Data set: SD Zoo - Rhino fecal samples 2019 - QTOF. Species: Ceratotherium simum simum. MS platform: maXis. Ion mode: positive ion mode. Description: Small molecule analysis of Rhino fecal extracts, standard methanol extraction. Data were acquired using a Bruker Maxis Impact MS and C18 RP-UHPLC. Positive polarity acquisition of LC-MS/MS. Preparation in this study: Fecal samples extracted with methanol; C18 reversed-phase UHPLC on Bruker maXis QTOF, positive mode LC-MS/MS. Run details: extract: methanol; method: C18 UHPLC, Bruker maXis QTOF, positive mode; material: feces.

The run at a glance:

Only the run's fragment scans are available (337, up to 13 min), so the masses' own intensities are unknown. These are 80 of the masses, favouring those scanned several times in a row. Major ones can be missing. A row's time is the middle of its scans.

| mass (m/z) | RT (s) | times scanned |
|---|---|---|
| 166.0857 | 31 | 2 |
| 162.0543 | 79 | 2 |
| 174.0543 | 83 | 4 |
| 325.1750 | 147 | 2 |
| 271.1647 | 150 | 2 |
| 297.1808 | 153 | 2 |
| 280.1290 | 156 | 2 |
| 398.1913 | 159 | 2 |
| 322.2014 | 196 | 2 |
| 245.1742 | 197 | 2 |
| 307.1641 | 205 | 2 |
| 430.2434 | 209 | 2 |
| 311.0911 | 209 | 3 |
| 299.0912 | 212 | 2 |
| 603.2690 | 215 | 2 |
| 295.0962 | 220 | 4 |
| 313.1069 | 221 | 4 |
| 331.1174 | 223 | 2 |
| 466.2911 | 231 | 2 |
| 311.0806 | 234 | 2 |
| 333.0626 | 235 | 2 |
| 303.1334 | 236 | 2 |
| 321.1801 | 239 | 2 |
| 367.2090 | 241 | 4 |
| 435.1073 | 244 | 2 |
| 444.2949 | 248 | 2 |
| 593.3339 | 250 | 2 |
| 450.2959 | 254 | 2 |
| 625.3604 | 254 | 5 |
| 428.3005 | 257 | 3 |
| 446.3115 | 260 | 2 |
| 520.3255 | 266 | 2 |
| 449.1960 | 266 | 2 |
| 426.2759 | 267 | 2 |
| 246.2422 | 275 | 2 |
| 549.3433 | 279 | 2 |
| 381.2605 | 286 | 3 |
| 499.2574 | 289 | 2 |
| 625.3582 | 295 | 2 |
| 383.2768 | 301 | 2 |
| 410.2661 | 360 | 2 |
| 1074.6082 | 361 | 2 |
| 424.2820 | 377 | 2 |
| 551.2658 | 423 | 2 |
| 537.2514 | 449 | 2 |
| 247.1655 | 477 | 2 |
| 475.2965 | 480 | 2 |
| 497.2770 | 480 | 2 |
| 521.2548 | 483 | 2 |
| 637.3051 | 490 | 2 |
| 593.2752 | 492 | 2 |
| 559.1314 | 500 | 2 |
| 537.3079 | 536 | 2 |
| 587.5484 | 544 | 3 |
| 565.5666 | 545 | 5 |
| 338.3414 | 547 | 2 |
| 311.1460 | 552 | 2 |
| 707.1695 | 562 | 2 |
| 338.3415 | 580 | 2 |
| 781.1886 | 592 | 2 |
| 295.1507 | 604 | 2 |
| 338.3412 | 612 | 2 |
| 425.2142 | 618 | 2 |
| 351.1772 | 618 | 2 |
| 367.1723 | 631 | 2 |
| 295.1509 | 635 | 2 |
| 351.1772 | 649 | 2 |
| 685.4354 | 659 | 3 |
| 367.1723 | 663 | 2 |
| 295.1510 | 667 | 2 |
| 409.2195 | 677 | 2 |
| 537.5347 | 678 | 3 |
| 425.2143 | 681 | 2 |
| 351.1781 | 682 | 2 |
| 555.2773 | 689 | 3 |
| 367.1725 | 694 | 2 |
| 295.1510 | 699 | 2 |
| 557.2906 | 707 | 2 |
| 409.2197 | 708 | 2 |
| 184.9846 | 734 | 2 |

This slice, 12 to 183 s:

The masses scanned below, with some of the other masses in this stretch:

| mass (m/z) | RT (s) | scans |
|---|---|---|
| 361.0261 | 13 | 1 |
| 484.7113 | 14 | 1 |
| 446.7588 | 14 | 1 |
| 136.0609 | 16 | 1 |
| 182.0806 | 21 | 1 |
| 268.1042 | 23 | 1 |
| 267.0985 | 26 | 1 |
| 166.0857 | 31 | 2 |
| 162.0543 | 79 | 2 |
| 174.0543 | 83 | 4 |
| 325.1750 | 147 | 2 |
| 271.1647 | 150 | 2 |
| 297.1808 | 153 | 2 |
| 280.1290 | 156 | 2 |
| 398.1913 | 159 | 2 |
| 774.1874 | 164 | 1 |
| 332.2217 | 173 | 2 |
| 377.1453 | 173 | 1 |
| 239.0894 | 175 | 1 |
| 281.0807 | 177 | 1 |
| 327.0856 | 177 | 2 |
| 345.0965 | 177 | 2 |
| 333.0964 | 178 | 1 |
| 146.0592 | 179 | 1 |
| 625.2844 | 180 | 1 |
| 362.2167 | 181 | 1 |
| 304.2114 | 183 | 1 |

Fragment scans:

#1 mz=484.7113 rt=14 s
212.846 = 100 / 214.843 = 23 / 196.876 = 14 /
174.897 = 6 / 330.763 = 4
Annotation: Reads as inorganic or metal-containing ion.

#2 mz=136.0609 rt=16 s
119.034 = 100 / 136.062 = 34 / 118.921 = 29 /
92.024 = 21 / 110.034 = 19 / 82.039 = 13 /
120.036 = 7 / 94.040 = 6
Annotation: Ion formula probably C4H10NO4+.
Fragment ions:
119.034: C4H7O4+ loss of NH3

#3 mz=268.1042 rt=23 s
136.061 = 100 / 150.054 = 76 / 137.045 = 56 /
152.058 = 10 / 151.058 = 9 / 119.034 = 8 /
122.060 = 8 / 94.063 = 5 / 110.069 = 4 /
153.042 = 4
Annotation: [M+H]+ of C10H13N5O4; best candidate, uncertain: Adenosine, Nc1ncnc2c1ncn2C1OC(CO)C(O)C1O. Likely class: Purine nucleosides.
Ranked candidates for C10H13N5O4 [M+H]+:
Adenosine, Nc1ncnc2c1ncn2C1OC(CO)C(O)C1O, p=0.63
2'-Deoxyguanosine, N=c1nc(O)c2ncn(C3CC(O)C(CO)O3)c2[nH]1, p=0.03
not listed, p=0.34
Fragment ions:
94.063: C6H8N+
122.060: C7H8NO+
136.061: C5H6N5+
137.045: C5H5N4O+
150.054: C8H8NO2+

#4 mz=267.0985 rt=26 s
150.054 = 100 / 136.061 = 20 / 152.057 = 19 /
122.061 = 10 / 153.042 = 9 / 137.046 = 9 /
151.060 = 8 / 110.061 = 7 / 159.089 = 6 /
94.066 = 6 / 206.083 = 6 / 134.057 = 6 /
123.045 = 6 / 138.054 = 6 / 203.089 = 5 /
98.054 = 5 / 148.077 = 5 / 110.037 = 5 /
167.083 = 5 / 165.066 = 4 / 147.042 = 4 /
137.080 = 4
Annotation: Ion formula probably C12H15N2O5+.
Fragment ions:
94.066: C6H8N+
138.054: C7H8NO2+
147.042: C9H7O2+
150.054: C8H8NO2+

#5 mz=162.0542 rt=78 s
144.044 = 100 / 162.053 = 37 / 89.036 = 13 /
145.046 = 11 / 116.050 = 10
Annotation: Ion C9H8NO2+, likely [M+H]+ of C9H7NO2; structure open. A better scan would help confirm this.
Fragment ions:
116.050: C8H6N+ loss of CH2O2
144.044: C9H6NO+ loss of H2O
162.053: C9H8NO2+ precursor

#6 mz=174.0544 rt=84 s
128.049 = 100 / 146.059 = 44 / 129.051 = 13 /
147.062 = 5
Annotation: [M+H]+ of C10H7NO2; best candidate, uncertain: 2-quinolinecarboxylic acid, O=C(O)c1ccc2ccccc2n1.
Ranked candidates for C10H7NO2 [M+H]+:
2-quinolinecarboxylic acid, O=C(O)c1ccc2ccccc2n1, p=0.64
not listed, p=0.36
Fragment ions:
128.049: C9H6N+ loss of CH2O2
146.059: C9H8NO+ loss of CO

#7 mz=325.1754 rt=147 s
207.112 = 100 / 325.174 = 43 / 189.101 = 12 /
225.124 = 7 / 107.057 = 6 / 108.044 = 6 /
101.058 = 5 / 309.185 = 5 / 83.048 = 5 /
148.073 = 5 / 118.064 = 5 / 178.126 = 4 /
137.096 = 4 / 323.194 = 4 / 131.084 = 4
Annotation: Ranked ion formulas (unconfirmed): C16H25N2O5+, score 0.52. If right, neutral C16H24N2O5, [M+H]+. Assuming C16H25N2O5+: assigned product ions: 225.124 C11H17N2O3+, 207.112 C11H15N2O2+, 189.101 C11H13N2O+, 137.096 C9H13O+, 131.084 C10H11+, 118.064 C8H8N+, 108.044 C6H6NO+, 101.058 C5H9O2+, 83.048 C5H7O+.

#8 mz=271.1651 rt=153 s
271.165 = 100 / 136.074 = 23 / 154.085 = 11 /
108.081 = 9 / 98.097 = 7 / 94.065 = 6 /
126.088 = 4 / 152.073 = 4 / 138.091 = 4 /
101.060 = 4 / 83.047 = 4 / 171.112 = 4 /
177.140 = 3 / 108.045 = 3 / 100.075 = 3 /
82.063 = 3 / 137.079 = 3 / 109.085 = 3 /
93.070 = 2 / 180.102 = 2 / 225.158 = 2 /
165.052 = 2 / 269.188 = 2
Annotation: Ion C13H23N2O4+, likely [M+H]+ of C13H22N2O4; structure open.
Ranked candidates for C13H22N2O4 [M+H]+:
O=C(O)CCCCN=CCC=NCCCCC(=O)O (in silico), p=0.10
not listed, p=0.90
Fragment ions:
93.070: C7H9+
94.065: C6H8N+
100.075: C5H10NO+
101.060: C5H9O2+
108.045: C6H6NO+
108.081: C7H10N+
136.074: C8H10NO+
138.091: C8H12NO+
154.085: C8H12NO2+
171.112: C8H15N2O2+
225.158: C12H21N2O2+ loss of CH2O2
271.165: C13H23N2O4+ precursor

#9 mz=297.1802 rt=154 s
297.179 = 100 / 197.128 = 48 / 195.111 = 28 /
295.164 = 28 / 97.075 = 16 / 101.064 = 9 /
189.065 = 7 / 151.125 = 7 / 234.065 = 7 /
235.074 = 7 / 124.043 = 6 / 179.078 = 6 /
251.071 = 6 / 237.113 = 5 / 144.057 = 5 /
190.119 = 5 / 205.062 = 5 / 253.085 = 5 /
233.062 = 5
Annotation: Composition C15H25N2O4+; not identified further. A better scan would help confirm this.

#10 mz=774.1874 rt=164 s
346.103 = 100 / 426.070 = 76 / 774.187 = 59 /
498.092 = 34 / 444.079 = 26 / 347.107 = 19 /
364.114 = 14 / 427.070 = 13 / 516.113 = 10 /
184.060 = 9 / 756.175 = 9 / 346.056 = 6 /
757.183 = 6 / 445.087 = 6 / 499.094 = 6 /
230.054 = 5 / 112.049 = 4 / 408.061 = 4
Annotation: [M+H]+ of C29H36N5O18P; best candidate, uncertain: CC(OP(=O)(O)OCC(O)C(O)C(O)Cn1c2cc(=O)ccc-2cc2c(O)nc(O)nc21)C(=O)NC(CCC(=O)NC(CCC(=O)O)C(=O)O)C(=O)O. Likely class: Carboxylic acids and derivatives.
Ranked candidates for C29H36N5O18P [M+H]+:
CC(OP(=O)(O)OCC(O)C(O)C(O)Cn1c2cc(=O)ccc-2cc2c(O)nc(O)nc21)C(=O)NC(CCC(=O)NC(CCC(=O)O)C(=O)O)C(=O)O, p=0.56
not listed, p=0.44
Fragment ions:
112.049: C4H6N3O+
230.054: C11H8N3O3+
756.175: C29H35N5O17P+ loss of H2O
774.187: C29H37N5O18P+ precursor

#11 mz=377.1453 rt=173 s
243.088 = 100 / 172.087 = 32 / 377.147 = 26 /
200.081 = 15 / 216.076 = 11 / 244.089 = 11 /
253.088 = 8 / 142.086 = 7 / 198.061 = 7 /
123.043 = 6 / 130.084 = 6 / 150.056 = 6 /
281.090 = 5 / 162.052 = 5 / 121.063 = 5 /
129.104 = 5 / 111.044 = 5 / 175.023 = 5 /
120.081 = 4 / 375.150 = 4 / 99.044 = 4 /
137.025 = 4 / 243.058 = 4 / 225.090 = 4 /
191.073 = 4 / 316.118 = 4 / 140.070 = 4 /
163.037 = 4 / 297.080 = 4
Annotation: Likely Riboflavin, Cc1cc2nc3c(=O)[nH]c(=O)nc-3n(CC(O)C(O)C(O)CO)c2cc1C (C17H20N4O6, [M+H]+). Likely class: Pteridines and derivatives.
Ranked candidates for C17H20N4O6 [M+H]+:
Riboflavin, Cc1cc2nc3c(=O)[nH]c(=O)nc-3n(CC(O)C(O)C(O)CO)c2cc1C, p=0.90
not listed, p=0.10
Fragment ions:
99.044: C5H7O2+
111.044: C6H7O2+
120.081: C8H10N+
121.063: C8H9O+
123.043: C7H7O2+
140.070: C7H10NO2+
142.086: C7H12NO2+
163.037: C9H7O3+
200.081: C11H10N3O+
216.076: C11H10N3O2+
225.090: C15H13O2+
243.058: C9H11N2O6+
281.090: C16H13N2O3+
297.080: C11H13N4O6+ loss of C6H8
377.147: C17H21N4O6+ precursor

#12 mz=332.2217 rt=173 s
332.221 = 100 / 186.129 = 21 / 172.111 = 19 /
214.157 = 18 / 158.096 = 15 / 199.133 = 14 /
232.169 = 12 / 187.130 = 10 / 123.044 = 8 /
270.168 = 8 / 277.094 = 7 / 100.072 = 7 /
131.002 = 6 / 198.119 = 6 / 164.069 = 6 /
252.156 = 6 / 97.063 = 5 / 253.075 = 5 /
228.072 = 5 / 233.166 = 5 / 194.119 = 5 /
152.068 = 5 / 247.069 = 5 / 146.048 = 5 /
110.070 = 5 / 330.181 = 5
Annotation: Ion formula probably C20H30NO3+.

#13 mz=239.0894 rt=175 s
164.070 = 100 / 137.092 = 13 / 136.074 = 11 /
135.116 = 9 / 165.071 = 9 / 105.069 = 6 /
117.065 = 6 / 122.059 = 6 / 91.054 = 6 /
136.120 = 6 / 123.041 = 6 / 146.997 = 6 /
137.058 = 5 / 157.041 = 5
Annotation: By mass alone: 135.116 C10H15+, 105.069 C8H9+, 91.054 C7H7+.

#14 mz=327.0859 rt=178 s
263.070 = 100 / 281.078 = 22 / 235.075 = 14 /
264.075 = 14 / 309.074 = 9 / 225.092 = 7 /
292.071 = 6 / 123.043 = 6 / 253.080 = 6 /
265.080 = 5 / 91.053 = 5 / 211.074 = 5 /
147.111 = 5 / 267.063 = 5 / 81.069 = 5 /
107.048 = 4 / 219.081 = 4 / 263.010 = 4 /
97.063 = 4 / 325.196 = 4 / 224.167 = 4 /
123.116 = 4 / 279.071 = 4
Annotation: Ion C18H15O6+, likely [M+H]+ of C18H14O6; structure open.
Fragment ions:
81.069: C6H9+
91.053: C7H7+
97.063: C6H9O+
107.048: C7H7O+
123.043: C7H7O2+
211.074: C14H11O2+
235.075: C16H11O2+ loss of C2H4O4
263.070: C17H11O3+ loss of CH2O2 + H2O
267.063: C16H11O4+ loss of C2H4O2
281.078: C17H13O4+ loss of CH2O2
309.074: C18H13O5+ loss of H2O

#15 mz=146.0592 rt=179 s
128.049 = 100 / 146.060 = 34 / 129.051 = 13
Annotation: Composition C9H8NO+; not identified further. A better scan would help confirm this.
Fragment ions:
128.049: C9H6N+ loss of H2O
146.060: C9H8NO+ precursor

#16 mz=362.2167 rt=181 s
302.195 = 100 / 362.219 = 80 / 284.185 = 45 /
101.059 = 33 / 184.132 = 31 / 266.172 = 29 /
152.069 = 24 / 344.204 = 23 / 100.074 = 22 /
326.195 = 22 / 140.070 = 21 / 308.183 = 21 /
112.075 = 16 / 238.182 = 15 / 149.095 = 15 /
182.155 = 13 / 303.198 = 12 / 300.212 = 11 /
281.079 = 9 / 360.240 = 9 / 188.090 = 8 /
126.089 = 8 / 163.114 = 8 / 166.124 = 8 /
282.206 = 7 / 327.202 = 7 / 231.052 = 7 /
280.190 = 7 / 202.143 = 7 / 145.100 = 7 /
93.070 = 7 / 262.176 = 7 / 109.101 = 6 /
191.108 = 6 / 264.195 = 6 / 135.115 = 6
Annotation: Mass differences fit H2O to 344.204, 2 H2O to 326.195, 3 H2O to 308.183. Ranked ion formulas (unconfirmed): C17H32NO7+, score 0.87. If right, neutral C17H31NO7, [M+H]+. Assuming C17H32NO7+: peaks explained: 344.204 C17H30NO6+, 326.195 C17H28NO5+, 308.183 C17H26NO4+, 302.195 C15H28NO5+, 284.185 C15H26NO4+, 282.206 C16H28NO3+, 280.190 C16H26NO3+, 266.172 C15H24NO3+, 264.195 C16H26NO2+, 202.143 C10H20NO3+, 188.090 C8H14NO4+, 184.132 C10H18NO2+, 152.069 C8H10NO2+, 149.095 C10H13O+, 145.100 C11H13+, 140.070 C7H10NO2+, 135.115 C10H15+, 126.089 C7H12NO+, 112.075 C6H10NO+, 109.101 C8H13+, 101.059 C5H9O2+, 100.074 C5H10NO+, 93.070 C7H9+.

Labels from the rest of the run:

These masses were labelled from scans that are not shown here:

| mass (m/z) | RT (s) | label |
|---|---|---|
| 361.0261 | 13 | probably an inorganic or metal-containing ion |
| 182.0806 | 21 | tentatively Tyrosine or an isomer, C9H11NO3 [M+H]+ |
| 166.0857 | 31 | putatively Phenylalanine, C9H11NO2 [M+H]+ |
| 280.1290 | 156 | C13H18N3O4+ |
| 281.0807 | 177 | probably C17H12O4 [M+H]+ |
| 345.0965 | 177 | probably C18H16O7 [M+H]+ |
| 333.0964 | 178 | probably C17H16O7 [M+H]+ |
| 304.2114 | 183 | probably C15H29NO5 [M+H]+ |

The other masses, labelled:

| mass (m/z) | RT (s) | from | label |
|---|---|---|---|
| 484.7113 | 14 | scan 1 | probably an inorganic or metal-containing ion |
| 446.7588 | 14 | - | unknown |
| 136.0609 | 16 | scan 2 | tentatively C4H10NO4+ |
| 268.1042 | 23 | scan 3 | tentatively Adenosine, C10H13N5O4 [M+H]+ |
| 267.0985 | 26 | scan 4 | tentatively C12H15N2O5+ |
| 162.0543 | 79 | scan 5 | probably C9H7NO2 [M+H]+ |
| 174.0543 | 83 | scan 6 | tentatively 2-quinolinecarboxylic acid, C10H7NO2 [M+H]+ |
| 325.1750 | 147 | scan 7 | unknown |
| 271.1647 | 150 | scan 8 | probably C13H22N2O4 [M+H]+ |
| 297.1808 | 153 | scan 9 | probably C15H25N2O4+ |
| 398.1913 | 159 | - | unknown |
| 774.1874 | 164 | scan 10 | tentatively CC(OP(=O)(O)OCC(O)C(O)C(O)Cn1c2cc(=O)ccc-2cc2c(O)nc(O)nc21)C(=O)NC(CCC(=O)NC(CCC(=O)O)C(=O)O)C(=O)O, C29H36N5O18P [M+H]+ |
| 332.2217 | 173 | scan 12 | tentatively C20H30NO3+ |
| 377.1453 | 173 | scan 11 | likely Riboflavin, C17H20N4O6 [M+H]+ |
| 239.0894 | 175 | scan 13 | unknown |
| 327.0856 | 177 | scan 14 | probably C18H14O6 [M+H]+ |
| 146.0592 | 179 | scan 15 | probably C9H8NO+ |
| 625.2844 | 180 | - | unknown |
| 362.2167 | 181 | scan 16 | unknown |